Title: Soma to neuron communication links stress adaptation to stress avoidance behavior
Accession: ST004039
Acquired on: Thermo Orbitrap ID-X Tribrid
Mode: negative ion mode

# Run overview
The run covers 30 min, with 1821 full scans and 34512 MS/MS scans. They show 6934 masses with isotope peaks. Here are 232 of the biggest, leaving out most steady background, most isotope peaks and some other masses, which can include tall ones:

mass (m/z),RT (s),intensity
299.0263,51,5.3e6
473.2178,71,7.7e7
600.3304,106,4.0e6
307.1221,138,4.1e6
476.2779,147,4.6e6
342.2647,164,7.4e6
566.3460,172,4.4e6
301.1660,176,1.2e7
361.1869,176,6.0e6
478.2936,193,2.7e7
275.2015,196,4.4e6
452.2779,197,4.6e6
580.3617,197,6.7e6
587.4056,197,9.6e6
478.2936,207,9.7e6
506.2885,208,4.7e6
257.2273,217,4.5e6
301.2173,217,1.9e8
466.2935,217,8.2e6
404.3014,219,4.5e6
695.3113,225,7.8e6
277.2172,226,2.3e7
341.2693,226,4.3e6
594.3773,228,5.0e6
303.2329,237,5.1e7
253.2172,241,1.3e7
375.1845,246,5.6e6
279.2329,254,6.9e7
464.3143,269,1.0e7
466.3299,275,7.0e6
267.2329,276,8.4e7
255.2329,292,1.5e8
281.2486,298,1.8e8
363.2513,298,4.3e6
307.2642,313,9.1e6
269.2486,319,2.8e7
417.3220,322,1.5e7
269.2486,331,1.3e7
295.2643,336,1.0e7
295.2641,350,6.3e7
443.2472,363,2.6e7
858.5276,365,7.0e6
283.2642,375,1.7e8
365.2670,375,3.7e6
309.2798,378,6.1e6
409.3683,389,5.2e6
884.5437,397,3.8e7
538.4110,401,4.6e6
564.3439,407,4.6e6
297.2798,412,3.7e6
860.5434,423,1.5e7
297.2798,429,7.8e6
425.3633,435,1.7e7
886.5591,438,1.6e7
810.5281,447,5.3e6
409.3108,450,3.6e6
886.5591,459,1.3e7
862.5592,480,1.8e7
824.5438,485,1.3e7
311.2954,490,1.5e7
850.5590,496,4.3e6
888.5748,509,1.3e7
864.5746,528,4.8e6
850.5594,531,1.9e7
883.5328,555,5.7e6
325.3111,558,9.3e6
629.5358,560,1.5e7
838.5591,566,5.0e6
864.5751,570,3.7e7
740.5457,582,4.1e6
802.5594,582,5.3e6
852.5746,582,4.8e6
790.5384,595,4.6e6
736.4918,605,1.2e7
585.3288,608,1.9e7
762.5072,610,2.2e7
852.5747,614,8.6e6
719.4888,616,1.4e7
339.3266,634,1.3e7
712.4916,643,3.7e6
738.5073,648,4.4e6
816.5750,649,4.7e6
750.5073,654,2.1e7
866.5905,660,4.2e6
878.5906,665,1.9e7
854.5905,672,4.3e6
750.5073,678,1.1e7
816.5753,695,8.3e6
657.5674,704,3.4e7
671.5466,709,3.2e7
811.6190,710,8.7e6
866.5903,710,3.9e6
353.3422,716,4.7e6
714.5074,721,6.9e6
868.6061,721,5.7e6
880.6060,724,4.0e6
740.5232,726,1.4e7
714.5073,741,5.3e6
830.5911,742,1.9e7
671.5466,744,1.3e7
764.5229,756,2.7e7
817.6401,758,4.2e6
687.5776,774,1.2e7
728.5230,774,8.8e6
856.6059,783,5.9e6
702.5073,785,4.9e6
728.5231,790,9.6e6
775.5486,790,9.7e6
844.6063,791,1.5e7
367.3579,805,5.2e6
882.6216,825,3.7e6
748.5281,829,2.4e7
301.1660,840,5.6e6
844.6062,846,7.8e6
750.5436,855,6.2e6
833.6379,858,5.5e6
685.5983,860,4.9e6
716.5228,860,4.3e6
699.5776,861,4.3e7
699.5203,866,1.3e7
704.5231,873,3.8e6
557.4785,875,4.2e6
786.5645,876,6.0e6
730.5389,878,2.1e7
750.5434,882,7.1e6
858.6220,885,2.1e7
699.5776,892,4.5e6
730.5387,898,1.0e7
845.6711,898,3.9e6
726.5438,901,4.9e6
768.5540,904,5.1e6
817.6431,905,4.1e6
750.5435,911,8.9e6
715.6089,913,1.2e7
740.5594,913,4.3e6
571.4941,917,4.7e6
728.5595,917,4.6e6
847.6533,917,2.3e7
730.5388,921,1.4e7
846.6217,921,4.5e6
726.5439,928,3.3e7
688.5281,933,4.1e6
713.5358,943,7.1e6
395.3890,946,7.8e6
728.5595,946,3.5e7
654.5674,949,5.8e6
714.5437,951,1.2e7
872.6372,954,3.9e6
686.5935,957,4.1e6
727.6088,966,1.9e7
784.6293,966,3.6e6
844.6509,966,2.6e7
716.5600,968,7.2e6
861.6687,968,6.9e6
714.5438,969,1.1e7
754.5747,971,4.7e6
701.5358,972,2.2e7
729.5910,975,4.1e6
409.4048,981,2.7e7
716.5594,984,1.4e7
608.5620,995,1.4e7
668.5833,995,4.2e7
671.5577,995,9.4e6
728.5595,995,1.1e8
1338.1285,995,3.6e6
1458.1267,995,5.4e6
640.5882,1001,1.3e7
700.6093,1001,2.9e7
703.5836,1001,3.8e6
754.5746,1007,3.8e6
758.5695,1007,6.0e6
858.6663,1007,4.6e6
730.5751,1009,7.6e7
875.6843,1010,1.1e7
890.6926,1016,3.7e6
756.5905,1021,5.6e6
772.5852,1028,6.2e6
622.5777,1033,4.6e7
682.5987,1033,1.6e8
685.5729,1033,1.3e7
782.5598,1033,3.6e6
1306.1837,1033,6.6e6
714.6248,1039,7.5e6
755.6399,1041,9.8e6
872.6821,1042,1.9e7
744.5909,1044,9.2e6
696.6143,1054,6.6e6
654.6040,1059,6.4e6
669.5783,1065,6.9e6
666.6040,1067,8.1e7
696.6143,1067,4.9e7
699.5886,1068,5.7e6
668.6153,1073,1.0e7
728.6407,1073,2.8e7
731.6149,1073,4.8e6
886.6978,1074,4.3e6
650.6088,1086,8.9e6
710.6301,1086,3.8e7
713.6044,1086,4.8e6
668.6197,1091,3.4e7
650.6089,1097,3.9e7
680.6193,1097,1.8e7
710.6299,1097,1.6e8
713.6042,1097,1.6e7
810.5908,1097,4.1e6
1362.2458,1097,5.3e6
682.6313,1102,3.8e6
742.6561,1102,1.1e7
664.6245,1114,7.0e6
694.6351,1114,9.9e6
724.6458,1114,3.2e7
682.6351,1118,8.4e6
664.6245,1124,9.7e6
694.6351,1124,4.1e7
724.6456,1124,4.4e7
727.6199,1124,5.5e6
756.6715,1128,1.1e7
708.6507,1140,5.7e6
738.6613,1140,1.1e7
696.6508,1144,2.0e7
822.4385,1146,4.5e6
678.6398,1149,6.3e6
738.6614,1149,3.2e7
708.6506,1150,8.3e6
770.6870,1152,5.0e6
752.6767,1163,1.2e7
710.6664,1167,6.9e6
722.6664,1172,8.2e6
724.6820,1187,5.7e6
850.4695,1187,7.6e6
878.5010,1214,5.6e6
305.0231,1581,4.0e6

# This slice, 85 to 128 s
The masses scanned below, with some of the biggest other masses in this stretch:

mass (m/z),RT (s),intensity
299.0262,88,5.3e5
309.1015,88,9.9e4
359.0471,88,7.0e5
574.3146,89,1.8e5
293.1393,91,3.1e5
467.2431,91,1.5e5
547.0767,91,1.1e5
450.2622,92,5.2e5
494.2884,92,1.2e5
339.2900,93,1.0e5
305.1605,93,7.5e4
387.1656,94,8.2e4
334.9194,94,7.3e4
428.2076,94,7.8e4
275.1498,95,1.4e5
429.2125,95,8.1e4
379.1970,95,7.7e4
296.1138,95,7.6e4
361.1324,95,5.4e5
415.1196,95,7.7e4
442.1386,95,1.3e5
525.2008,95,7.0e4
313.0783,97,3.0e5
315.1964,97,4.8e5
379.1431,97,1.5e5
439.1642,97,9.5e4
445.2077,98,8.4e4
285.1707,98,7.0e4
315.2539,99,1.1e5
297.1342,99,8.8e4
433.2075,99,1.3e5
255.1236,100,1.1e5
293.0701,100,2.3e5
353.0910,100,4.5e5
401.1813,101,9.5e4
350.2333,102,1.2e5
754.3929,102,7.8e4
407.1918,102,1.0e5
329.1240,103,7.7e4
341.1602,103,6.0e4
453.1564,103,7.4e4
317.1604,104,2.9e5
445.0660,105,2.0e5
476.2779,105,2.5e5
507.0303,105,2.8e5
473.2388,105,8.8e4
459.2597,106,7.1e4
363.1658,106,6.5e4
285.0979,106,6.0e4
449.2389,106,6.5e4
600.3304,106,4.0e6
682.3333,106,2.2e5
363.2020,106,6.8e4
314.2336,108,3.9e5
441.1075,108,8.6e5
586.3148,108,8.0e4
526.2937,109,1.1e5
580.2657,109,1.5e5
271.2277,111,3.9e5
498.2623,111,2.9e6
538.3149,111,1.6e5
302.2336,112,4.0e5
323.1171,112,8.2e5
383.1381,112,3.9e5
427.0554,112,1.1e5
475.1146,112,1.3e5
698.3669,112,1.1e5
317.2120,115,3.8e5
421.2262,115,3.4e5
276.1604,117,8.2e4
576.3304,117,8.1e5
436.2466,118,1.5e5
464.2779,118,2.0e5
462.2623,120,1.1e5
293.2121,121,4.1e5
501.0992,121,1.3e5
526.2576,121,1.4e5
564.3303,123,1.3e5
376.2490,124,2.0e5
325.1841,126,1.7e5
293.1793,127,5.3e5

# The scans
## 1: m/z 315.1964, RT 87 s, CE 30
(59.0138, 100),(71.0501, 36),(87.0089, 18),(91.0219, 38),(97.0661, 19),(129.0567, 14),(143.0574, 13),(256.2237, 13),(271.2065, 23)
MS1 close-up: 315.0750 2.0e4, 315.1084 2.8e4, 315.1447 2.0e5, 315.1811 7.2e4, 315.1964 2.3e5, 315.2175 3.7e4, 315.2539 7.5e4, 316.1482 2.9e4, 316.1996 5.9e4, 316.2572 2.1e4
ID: Ion formula probably C20H27O3-. The spectrum may be mixed.
Chance of each structure for C20H28O3 [M-H]-: Euniolide, C=C1C(=O)OC2CC(C)=CCCC(C)=CCCC3(C)OC3CC12: 0.06; CC1=CCCC2(C)OC2CCC(C)=CC2OC(=O)C(C)=C2CC1: 0.04; none of these: 0.90
Fragment ions: m/z 271.2065 C19H27O-; m/z 97.0661 C6H9O-; m/z 87.0089 C3H3O3-; m/z 71.0501 C4H7O-; m/z 59.0138 C2H3O2-

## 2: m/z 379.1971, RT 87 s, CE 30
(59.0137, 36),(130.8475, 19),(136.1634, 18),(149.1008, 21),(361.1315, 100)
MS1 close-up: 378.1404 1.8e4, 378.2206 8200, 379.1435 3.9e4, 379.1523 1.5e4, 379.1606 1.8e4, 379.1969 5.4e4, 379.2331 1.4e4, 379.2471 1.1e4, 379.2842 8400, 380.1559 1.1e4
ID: Ion formula probably C17H31O9-. Another ion of the same compound would help confirm this. Much of the strong signal is not assigned to this ion. The spectrum may be mixed.

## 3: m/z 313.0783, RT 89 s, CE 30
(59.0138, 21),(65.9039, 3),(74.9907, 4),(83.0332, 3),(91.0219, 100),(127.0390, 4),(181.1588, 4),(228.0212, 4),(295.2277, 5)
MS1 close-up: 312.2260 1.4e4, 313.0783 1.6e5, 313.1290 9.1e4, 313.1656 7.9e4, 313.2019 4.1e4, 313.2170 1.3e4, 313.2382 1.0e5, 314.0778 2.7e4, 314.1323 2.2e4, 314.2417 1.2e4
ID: Formula candidates: C11H21O6S2-, score 0.42. The spectrum may be mixed.

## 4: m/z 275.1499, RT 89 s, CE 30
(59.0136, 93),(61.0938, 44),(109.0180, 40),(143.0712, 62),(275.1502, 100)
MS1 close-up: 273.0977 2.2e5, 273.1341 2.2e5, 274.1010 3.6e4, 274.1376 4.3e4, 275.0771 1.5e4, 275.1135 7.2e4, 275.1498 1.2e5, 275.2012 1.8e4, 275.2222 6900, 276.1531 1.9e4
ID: Ion formula probably C13H23O6-.
Fragment ions: m/z 275.1502 C13H23O6- (precursor); m/z 143.0712 C7H11O3-; m/z 59.0136 C2H3O2-

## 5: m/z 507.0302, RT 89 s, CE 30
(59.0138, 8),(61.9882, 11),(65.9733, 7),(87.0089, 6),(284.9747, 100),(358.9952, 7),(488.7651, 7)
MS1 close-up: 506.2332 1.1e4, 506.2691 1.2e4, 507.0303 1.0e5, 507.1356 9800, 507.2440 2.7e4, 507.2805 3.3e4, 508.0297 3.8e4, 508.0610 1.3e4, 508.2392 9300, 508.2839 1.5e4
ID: Unassigned.

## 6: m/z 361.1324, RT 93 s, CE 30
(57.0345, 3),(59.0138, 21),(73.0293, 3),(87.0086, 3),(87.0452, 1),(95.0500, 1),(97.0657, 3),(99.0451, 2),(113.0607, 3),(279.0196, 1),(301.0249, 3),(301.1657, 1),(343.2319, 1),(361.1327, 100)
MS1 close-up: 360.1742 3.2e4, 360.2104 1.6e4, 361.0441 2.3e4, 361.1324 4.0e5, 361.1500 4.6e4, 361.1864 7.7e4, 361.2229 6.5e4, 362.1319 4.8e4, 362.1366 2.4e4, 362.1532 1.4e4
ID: Level 4: C16H25O7S-.
Fragment ions: m/z 361.1327 C16H25O7S- (precursor); m/z 301.1657 C15H25O6-; m/z 113.0607 C6H9O2-; m/z 99.0451 C5H7O2-; m/z 97.0657 C6H9O-; m/z 95.0500 C6H7O-; m/z 87.0452 C4H7O2-; m/z 87.0086 C3H3O3-; m/z 73.0293 C3H5O2-; m/z 59.0138 C2H3O2-; m/z 57.0345 C3H5O-

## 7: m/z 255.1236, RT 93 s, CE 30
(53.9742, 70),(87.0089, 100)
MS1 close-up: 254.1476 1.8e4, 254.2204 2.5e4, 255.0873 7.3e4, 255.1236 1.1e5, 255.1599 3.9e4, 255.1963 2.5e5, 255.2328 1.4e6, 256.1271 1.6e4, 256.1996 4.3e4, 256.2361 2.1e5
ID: Ion formula C13H19O5-; adduct and structure open. A better scan would help confirm this. The spectrum may be mixed.
Fragment ions: m/z 87.0089 C3H3O3-

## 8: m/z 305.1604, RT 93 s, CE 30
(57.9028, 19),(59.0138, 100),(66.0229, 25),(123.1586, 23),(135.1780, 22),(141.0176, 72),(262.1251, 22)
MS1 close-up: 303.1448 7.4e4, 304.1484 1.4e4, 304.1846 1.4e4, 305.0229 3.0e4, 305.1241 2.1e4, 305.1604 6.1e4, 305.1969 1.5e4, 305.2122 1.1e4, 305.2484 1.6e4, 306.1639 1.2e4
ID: Ion formula C14H25O7-; adduct and structure open. Another ion of the same compound would help confirm this. Much of the strong signal is not assigned to this ion. The spectrum may be mixed.

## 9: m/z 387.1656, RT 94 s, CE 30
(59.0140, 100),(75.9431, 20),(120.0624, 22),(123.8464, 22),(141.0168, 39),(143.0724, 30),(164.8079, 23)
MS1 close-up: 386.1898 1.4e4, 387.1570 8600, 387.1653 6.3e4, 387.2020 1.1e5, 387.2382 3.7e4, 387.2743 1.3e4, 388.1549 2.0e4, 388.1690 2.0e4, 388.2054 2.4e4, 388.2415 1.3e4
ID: Ion formula probably C18H27O9-. A better scan would help confirm this. The spectrum may be mixed.

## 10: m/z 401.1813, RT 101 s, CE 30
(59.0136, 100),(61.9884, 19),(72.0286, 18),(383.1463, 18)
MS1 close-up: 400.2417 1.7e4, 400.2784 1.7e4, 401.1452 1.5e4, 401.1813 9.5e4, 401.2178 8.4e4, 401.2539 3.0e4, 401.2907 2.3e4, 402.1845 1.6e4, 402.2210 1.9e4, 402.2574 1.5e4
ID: Ion formula probably C19H29O9-. The spectrum may be mixed.
Fragment ions: m/z 59.0136 C2H3O2-

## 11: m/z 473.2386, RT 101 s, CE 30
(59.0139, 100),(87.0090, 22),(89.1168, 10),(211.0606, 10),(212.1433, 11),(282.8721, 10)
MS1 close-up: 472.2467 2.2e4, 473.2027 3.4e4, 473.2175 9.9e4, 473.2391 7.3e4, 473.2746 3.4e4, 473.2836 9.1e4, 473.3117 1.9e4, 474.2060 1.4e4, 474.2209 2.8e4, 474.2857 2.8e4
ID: Ion formula probably C23H37O10-. Another ion of the same compound would help confirm this. The spectrum may be mixed.
Fragment ions: m/z 211.0606 C10H11O5-; m/z 87.0090 C3H3O3-; m/z 59.0139 C2H3O2-

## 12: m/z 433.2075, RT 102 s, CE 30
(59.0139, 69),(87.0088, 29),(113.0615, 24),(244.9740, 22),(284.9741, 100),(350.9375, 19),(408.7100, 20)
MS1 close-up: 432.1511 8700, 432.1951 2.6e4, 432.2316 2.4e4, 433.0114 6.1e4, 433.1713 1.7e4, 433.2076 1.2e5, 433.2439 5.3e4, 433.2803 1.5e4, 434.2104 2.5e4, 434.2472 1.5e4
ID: Ion formula probably C20H33O10-. A better scan would help confirm this. The spectrum may be mixed.

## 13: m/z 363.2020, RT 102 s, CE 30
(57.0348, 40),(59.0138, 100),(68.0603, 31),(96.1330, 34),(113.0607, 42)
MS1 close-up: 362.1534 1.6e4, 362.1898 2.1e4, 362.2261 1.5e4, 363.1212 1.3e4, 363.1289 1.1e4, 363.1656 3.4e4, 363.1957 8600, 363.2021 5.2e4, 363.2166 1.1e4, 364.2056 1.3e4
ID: Ion formula probably C17H31O8-. The spectrum may be mixed.
Fragment ions: m/z 113.0607 C6H9O2-; m/z 59.0138 C2H3O2-; m/z 57.0348 C3H5O-

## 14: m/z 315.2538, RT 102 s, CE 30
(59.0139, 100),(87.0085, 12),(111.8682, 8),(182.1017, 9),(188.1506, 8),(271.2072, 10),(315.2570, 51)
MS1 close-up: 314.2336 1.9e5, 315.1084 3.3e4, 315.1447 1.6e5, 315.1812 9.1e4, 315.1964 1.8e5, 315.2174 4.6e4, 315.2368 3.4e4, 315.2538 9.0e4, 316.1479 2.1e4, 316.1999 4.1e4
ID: Formula candidates: C18H35O4-, score 0.76. If C18H35O4-: assigned product ions: 87.0085 C3H3O3-, 59.0139 C2H3O2-. The spectrum may be mixed.

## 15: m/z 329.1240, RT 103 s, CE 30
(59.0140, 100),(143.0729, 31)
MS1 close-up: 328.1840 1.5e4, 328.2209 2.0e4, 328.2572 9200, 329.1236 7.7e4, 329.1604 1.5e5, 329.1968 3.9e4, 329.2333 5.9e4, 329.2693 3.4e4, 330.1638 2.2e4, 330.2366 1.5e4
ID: Ion formula C15H21O8-; adduct and structure open. A better scan would help confirm this. The spectrum may be mixed.
Fragment ions: m/z 59.0140 C2H3O2-

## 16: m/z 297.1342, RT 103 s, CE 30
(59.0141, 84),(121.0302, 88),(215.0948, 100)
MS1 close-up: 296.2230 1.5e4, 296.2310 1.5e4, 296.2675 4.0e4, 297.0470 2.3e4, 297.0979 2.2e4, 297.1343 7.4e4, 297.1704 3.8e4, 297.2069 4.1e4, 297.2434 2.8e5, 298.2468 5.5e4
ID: Ion formula probably C15H21O6-. The spectrum may be mixed.
Fragment ions: m/z 121.0302 C7H5O2-; m/z 59.0141 C2H3O2-

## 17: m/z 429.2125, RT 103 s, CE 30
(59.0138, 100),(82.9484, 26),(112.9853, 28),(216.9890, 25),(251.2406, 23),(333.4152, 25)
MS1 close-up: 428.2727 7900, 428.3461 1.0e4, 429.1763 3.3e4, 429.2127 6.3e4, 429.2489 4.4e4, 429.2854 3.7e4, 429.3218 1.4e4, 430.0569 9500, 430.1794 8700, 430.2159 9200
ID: Ion formula probably C21H33O9-. A better scan would help confirm this. The spectrum may be mixed.

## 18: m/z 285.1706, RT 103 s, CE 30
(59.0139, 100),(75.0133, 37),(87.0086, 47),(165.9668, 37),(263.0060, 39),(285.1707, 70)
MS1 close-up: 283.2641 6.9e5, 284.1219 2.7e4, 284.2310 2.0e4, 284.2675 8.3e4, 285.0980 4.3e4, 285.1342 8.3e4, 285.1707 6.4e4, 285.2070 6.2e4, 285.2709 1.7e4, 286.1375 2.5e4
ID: Ion formula probably C15H25O5-. The spectrum may be mixed.
Fragment ions: m/z 285.1707 C15H25O5- (precursor); m/z 87.0086 C3H3O3-; m/z 59.0139 C2H3O2-

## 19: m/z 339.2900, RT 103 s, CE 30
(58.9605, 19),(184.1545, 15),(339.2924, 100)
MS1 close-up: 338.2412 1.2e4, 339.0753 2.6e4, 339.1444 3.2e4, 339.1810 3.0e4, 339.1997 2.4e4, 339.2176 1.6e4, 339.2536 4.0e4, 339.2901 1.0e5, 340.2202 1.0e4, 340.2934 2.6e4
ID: Ion formula probably C21H39O3-. A better scan would help confirm this. The spectrum may be mixed.

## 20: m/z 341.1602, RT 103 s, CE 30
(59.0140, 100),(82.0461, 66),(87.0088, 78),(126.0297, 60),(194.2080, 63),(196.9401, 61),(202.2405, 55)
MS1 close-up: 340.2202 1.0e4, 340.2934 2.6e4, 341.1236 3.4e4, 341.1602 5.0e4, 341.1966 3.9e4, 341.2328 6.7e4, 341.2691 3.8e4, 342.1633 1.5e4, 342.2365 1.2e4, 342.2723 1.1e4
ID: Ion formula probably C17H25O7-. The spectrum may be mixed.

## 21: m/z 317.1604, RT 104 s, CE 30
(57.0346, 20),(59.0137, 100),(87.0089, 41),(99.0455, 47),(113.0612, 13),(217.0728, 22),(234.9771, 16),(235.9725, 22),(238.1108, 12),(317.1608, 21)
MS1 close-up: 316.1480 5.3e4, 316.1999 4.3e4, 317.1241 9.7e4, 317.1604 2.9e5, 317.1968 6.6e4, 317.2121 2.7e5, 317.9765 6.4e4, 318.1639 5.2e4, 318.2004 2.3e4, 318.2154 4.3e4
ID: Ion formula probably C15H25O7-. The spectrum may be mixed.
Fragment ions: m/z 317.1608 C15H25O7- (precursor); m/z 217.0728 C9H13O6-; m/z 113.0612 C6H9O2-; m/z 99.0455 C5H7O2-; m/z 87.0089 C3H3O3-; m/z 59.0137 C2H3O2-; m/z 57.0346 C3H5O-

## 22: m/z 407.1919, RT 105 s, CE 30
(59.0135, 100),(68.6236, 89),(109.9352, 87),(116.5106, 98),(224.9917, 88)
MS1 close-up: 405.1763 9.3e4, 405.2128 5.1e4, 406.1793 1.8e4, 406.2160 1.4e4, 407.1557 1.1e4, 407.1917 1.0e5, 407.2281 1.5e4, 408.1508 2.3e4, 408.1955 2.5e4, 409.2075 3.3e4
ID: Ion formula probably C18H31O10-. Much of the strong signal is not assigned to this ion.

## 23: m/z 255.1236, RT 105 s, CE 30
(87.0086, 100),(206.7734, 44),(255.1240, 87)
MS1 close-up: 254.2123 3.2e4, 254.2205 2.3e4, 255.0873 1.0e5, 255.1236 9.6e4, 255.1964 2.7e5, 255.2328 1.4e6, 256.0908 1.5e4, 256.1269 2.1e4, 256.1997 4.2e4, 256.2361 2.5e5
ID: Ion formula C13H19O5-; adduct and structure open. A better scan would help confirm this. The spectrum may be mixed.
Chance of each structure for C13H20O5 [M-H]-: CC1(C(=O)O)OC1(CCC(=O)O)C1CCCCC1: 0.15; none of these: 0.85
Fragment ions: m/z 255.1240 C13H19O5- (precursor); m/z 87.0086 C3H3O3-

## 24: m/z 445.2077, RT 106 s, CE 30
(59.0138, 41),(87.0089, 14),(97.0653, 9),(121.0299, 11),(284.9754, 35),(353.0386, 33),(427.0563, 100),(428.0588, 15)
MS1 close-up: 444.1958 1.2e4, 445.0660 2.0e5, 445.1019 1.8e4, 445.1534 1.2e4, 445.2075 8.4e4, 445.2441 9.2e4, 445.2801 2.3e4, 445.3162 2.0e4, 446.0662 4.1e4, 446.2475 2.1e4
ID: Likely metal adduct ion. The spectrum may be mixed.

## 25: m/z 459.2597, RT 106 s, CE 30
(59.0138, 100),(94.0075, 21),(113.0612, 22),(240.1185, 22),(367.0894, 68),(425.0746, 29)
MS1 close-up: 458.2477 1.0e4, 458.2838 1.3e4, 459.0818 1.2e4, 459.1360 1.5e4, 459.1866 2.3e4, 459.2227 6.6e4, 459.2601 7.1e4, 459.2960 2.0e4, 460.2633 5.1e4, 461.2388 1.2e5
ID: No annotation. The spectrum may be mixed.

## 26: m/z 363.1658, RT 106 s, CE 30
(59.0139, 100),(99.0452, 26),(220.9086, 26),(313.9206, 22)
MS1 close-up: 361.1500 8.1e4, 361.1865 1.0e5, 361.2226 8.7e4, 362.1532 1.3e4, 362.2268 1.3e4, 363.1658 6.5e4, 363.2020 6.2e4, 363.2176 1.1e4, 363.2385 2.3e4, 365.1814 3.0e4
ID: Ion formula probably C16H27O9-. The spectrum may be mixed.
Fragment ions: m/z 99.0452 C5H7O2-; m/z 59.0139 C2H3O2-

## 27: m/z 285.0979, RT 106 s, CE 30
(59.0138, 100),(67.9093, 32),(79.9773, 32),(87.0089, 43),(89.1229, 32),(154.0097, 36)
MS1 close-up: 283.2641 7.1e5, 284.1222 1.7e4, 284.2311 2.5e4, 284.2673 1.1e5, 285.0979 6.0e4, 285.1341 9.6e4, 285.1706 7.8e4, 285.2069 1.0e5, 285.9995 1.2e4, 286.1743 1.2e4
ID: Ion formula probably C13H17O7-. The spectrum may be mixed.
Fragment ions: m/z 87.0089 C3H3O3-; m/z 59.0138 C2H3O2-

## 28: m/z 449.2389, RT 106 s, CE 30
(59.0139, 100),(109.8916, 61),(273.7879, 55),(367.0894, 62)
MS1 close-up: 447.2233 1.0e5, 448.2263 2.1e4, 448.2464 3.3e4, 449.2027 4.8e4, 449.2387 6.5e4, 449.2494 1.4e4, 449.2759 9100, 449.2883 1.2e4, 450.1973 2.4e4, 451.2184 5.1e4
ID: Ion formula probably C21H37O10-. Another ion of the same compound would help confirm this. Much of the strong signal is not assigned to this ion. The spectrum may be mixed.

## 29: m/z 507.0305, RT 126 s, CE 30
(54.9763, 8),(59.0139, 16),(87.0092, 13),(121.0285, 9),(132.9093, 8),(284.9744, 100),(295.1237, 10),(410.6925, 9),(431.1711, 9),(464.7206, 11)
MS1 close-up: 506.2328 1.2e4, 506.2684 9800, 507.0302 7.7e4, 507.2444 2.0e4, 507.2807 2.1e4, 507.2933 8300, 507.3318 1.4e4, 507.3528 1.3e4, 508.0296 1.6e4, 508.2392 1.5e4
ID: Not annotated. The spectrum may be mixed.

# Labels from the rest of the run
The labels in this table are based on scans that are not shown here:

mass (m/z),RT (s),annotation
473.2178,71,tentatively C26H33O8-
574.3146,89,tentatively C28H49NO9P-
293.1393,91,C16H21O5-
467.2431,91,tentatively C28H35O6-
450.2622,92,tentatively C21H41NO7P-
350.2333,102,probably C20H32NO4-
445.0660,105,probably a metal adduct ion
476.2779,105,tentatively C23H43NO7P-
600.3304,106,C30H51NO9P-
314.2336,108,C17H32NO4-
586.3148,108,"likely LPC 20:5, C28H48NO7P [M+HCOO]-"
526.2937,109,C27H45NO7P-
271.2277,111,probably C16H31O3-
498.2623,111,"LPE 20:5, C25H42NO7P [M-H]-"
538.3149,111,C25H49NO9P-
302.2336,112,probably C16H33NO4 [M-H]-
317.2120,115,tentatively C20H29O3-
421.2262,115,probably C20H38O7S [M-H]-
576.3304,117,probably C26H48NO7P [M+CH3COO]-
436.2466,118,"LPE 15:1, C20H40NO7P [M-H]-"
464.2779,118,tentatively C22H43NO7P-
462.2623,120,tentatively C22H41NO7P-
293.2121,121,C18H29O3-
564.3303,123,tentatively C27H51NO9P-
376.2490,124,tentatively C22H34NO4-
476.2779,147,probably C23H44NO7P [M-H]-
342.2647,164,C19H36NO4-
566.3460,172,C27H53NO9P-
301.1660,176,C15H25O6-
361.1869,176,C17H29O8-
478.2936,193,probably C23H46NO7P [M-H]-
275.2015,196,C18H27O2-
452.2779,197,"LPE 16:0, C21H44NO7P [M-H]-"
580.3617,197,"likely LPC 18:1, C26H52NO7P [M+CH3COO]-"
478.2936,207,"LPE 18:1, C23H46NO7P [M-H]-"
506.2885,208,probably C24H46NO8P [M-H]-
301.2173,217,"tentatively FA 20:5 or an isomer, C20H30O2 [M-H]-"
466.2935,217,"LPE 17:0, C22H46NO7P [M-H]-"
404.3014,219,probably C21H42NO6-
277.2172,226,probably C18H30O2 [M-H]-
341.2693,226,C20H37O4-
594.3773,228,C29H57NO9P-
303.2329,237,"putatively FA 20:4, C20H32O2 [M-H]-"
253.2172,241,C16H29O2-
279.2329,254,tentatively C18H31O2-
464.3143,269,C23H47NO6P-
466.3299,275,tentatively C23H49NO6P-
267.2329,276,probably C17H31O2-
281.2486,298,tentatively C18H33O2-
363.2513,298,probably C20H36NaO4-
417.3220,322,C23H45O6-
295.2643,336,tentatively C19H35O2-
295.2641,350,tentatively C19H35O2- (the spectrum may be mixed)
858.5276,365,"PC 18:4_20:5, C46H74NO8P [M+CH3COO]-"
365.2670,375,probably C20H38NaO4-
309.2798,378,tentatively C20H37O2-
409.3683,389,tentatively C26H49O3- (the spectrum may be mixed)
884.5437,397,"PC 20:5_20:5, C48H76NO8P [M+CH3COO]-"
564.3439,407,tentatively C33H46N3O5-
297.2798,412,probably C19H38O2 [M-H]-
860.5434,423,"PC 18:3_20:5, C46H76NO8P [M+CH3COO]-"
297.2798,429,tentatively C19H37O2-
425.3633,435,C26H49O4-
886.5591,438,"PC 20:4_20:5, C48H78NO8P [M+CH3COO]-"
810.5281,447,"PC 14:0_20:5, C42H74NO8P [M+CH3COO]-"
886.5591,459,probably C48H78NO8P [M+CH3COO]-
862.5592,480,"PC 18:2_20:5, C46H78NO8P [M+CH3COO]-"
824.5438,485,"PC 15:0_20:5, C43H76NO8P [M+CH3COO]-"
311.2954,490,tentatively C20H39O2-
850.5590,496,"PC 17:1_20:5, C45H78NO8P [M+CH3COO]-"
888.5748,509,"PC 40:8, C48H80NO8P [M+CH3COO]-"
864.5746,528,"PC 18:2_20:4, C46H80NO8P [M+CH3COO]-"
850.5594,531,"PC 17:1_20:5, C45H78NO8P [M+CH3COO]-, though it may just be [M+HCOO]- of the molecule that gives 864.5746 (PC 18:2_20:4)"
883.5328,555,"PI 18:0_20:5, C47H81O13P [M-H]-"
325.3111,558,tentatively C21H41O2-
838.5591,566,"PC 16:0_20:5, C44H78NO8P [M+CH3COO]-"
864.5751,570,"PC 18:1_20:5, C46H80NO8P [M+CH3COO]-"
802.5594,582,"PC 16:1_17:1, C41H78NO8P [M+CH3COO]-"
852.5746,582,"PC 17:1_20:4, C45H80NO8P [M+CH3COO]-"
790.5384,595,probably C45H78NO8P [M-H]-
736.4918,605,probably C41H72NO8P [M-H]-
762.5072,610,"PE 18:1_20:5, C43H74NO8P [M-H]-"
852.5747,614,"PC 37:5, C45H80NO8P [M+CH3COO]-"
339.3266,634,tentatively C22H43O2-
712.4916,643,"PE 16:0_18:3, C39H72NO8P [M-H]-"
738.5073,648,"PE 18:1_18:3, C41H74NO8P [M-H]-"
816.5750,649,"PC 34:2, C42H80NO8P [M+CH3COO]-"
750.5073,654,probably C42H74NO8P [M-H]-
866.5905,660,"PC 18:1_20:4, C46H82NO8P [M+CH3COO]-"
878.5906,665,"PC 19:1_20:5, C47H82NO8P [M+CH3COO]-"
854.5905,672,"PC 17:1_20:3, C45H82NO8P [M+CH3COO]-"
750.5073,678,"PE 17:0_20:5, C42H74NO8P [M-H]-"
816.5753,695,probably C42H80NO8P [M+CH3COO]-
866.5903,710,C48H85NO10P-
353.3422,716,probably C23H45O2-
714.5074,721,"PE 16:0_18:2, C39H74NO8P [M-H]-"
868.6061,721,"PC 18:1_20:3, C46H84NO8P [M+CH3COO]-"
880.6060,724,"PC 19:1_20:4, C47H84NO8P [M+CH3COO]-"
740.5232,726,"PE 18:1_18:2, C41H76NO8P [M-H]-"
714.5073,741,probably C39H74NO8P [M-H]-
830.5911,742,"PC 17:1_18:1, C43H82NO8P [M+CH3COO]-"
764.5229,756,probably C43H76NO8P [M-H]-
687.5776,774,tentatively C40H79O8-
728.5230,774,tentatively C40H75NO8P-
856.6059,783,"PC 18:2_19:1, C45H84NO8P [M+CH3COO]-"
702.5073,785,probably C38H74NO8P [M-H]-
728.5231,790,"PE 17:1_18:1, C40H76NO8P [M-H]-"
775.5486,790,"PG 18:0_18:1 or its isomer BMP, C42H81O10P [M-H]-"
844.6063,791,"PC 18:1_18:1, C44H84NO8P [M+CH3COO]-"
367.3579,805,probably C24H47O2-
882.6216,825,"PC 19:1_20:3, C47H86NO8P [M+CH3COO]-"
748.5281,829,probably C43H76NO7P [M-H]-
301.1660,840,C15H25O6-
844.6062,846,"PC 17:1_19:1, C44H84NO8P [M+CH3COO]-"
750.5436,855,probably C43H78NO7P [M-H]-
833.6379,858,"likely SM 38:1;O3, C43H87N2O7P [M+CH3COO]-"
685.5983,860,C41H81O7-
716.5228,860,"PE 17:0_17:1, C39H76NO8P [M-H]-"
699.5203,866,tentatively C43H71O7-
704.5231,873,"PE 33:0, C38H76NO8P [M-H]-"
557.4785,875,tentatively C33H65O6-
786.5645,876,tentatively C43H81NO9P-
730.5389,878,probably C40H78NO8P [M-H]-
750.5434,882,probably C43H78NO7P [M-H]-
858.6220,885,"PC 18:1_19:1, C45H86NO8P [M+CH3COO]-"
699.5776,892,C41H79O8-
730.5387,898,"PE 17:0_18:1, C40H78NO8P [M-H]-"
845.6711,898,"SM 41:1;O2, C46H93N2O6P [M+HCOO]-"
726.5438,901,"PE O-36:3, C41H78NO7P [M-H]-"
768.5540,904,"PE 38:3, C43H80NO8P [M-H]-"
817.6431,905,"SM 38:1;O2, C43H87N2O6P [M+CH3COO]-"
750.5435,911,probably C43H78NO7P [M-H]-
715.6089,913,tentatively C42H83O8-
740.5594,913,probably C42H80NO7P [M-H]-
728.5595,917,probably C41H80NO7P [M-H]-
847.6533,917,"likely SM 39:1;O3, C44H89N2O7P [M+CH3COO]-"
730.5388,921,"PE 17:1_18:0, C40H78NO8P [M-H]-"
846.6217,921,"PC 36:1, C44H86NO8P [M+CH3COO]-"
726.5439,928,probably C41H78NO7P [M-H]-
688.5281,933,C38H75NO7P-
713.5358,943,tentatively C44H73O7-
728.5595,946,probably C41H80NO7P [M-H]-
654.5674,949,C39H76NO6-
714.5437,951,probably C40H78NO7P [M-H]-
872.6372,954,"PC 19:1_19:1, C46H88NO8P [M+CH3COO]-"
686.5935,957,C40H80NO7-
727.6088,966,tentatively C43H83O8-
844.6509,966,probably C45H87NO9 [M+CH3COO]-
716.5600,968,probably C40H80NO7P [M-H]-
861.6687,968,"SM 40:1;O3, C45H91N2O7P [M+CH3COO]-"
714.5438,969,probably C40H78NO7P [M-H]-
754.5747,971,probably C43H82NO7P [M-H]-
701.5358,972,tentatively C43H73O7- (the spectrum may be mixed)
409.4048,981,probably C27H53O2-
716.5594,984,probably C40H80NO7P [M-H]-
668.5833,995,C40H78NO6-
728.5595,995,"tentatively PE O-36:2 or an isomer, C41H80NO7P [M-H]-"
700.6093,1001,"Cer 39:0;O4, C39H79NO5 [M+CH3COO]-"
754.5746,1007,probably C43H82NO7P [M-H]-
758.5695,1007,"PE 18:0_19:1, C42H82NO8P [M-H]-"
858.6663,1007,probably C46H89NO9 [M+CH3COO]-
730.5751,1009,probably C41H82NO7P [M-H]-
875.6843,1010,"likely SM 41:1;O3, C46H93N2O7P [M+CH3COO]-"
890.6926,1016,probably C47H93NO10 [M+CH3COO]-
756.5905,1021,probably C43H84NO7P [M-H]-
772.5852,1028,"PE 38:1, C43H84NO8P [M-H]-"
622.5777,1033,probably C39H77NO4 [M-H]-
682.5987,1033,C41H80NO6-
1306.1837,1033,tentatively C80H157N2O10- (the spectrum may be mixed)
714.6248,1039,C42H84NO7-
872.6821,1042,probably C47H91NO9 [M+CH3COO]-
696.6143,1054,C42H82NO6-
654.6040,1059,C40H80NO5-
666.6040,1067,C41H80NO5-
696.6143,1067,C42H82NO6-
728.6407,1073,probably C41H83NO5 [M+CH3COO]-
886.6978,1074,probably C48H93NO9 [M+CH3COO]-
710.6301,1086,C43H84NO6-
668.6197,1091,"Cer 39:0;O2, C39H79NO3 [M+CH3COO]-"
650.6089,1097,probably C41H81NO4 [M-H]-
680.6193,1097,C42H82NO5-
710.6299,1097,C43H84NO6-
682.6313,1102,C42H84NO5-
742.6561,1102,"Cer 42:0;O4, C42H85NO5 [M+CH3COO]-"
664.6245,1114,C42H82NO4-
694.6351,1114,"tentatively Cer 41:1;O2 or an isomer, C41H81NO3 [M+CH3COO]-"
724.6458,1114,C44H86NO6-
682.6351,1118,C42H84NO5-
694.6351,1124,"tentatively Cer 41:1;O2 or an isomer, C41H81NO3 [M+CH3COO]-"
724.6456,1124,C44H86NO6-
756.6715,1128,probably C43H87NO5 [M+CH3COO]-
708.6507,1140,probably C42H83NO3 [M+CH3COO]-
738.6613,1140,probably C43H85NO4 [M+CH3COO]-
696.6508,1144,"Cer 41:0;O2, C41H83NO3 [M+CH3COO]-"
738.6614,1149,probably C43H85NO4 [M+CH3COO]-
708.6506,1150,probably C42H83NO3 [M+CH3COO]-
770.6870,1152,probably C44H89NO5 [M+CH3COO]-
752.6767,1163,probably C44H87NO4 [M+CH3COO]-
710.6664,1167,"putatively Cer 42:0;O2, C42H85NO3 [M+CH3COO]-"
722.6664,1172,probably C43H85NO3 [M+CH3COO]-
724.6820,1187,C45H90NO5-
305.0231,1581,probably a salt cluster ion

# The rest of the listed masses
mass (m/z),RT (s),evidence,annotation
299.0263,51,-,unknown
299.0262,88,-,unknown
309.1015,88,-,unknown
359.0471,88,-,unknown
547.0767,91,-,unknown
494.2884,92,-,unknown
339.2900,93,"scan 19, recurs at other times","tentatively C21H39O3- (the spectrum may be mixed) (perhaps background, or a peak's tail)"
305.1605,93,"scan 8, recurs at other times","probably C14H25O7- (the spectrum may be mixed) (perhaps background, or a peak's tail)"
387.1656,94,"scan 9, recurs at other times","tentatively C18H27O9- (the spectrum may be mixed) (perhaps background, or a peak's tail)"
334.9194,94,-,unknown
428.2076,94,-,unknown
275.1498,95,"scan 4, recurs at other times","tentatively C13H23O6- (perhaps background, or a peak's tail)"
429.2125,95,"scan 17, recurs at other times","tentatively C21H33O9- (the spectrum may be mixed) (perhaps background, or a peak's tail)"
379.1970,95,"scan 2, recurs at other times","tentatively C17H31O9- (the spectrum may be mixed) (perhaps background, or a peak's tail)"
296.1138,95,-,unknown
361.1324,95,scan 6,C16H25O7S-
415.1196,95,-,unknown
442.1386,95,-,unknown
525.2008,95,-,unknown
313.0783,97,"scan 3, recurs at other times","unknown (perhaps background, or a peak's tail)"
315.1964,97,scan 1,tentatively C20H27O3- (the spectrum may be mixed)
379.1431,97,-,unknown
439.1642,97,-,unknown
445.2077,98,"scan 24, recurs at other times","probably a metal adduct ion (perhaps background, or a peak's tail)"
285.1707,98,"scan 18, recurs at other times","tentatively C15H25O5- (the spectrum may be mixed) (perhaps background, or a peak's tail)"
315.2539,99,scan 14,unknown
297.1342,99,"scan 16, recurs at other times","tentatively C15H21O6- (the spectrum may be mixed) (perhaps background, or a peak's tail)"
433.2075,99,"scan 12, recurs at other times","tentatively C20H33O10- (the spectrum may be mixed) (perhaps background, or a peak's tail)"
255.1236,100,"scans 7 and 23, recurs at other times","probably C13H19O5- (the spectrum may be mixed) (perhaps background, or a peak's tail)"
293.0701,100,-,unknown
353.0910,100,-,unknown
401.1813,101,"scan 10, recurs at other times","tentatively C19H29O9- (the spectrum may be mixed) (perhaps background, or a peak's tail)"
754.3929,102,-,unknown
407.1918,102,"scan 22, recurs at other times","tentatively C18H31O10- (the spectrum may be mixed) (perhaps background, or a peak's tail)"
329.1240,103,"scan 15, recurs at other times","probably C15H21O8- (the spectrum may be mixed) (perhaps background, or a peak's tail)"
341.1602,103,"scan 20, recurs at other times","tentatively C17H25O7- (the spectrum may be mixed) (perhaps background, or a peak's tail)"
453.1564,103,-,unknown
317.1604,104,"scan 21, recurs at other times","tentatively C15H25O7- (the spectrum may be mixed) (perhaps background, or a peak's tail)"
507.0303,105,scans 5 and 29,unknown
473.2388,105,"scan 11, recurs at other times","tentatively C23H37O10- (the spectrum may be mixed) (perhaps background, or a peak's tail)"
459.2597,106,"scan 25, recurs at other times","unknown (perhaps background, or a peak's tail)"
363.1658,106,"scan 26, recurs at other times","tentatively C16H27O9- (the spectrum may be mixed) (perhaps background, or a peak's tail)"
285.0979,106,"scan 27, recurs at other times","tentatively C13H17O7- (the spectrum may be mixed) (perhaps background, or a peak's tail)"
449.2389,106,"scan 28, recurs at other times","tentatively C21H37O10- (the spectrum may be mixed) (perhaps background, or a peak's tail)"
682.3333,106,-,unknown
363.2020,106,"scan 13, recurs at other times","tentatively C17H31O8- (the spectrum may be mixed) (perhaps background, or a peak's tail)"
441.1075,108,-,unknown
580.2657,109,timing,probably [M-H+CH3COONa]- of the molecule that gives 498.2623 (LPE 20:5)
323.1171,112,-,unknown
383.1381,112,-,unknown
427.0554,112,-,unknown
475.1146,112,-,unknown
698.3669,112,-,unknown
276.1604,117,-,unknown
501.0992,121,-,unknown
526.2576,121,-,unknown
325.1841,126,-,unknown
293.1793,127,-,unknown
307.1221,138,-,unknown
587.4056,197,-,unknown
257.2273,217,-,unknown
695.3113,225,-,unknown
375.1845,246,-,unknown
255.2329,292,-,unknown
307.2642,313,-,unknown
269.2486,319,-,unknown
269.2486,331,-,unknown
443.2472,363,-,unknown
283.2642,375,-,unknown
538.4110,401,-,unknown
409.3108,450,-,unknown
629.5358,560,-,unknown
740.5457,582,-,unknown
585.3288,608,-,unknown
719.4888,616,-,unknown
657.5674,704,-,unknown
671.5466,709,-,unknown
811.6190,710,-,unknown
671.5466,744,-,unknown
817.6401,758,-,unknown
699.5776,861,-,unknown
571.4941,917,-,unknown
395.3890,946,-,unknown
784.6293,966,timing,probably [M-H]- of the molecule that gives 844.6509 (C45H87NO9)
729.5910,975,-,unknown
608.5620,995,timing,probably [M-H]- of the molecule that gives 668.5833 (C38H75NO4)
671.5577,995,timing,probably [M+NO3]- of the molecule that gives 668.5833 (C38H75NO4)
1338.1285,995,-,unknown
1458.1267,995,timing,probably [2M-H]- of the molecule that gives 728.5595 (tentatively PE O-36:2 or an isomer)
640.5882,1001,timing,probably [M-H]- of the molecule that gives 700.6093 (Cer 39:0;O4)
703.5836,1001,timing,probably [M+NO3]- of the molecule that gives 700.6093 (Cer 39:0;O4)
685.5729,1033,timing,probably [M+NO3]- of the molecule that gives 622.5777 (C39H77NO4)
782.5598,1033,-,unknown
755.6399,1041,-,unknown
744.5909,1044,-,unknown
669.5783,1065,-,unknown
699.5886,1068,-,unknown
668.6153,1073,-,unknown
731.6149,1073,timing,probably [M+NO3]- of the molecule that gives 728.6407 (C41H83NO5)
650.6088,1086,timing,probably [M-H]- of the molecule that gives 710.6301 (C41H81NO4)
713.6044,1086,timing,probably [M+NO3]- of the molecule that gives 710.6301 (C41H81NO4)
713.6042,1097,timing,probably [M+NO3]- of the molecule that gives 650.6089 (C41H81NO4)
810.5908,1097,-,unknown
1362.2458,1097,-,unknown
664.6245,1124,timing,probably [M-H]- of the molecule that gives 724.6456 (C42H83NO4)
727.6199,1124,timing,probably [M+NO3]- of the molecule that gives 724.6456 (C42H83NO4)
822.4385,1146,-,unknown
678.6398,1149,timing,probably [M-H]- of the molecule that gives 738.6614 (C43H85NO4)
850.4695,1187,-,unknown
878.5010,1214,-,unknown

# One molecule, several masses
- At 111 s, 2 masses probably come from one molecule, LPE 20:5 (C25H42NO7P): 498.2623 [M-H]- and 580.2657 [M-H+CH3COONa]-.
- At 966 s, 2 masses probably come from one molecule, C45H87NO9: 844.6509 [M+CH3COO]- and 784.6293 [M-H]-.
- At 995 s, 2 masses probably come from one molecule, tentatively PE O-36:2 or an isomer (C41H80NO7P): 728.5595 [M-H]- and 1458.1267 [2M-H]-.
- At 995 s, 3 masses probably come from one molecule, C38H75NO4: 668.5833 [M+CH3COO]-, 608.5620 [M-H]- and 671.5577 [M+NO3]-.
- At 1001 s, 3 masses probably come from one molecule, Cer 39:0;O4 (C39H79NO5): 700.6093 [M+CH3COO]-, 640.5882 [M-H]- and 703.5836 [M+NO3]-.
- At 1033 s, 2 masses probably come from one molecule, C39H77NO4: 622.5777 [M-H]- and 685.5729 [M+NO3]-.
- At 1073 s, 2 masses probably come from one molecule, C41H83NO5: 728.6407 [M+CH3COO]- and 731.6149 [M+NO3]-.
- At 1086 s, 3 masses probably come from one molecule, C41H81NO4: 710.6301 [M+CH3COO]-, 650.6088 [M-H]- and 713.6044 [M+NO3]-.
- At 1097 s, 2 masses probably come from one molecule, C41H81NO4: 650.6089 [M-H]- and 713.6042 [M+NO3]-.
- At 1124 s, 3 masses probably come from one molecule, C42H83NO4: 724.6456 [M+CH3COO]-, 664.6245 [M-H]- and 727.6199 [M+NO3]-.
- At 1149 s, 2 masses probably come from one molecule, C43H85NO4: 738.6614 [M+CH3COO]- and 678.6398 [M-H]-.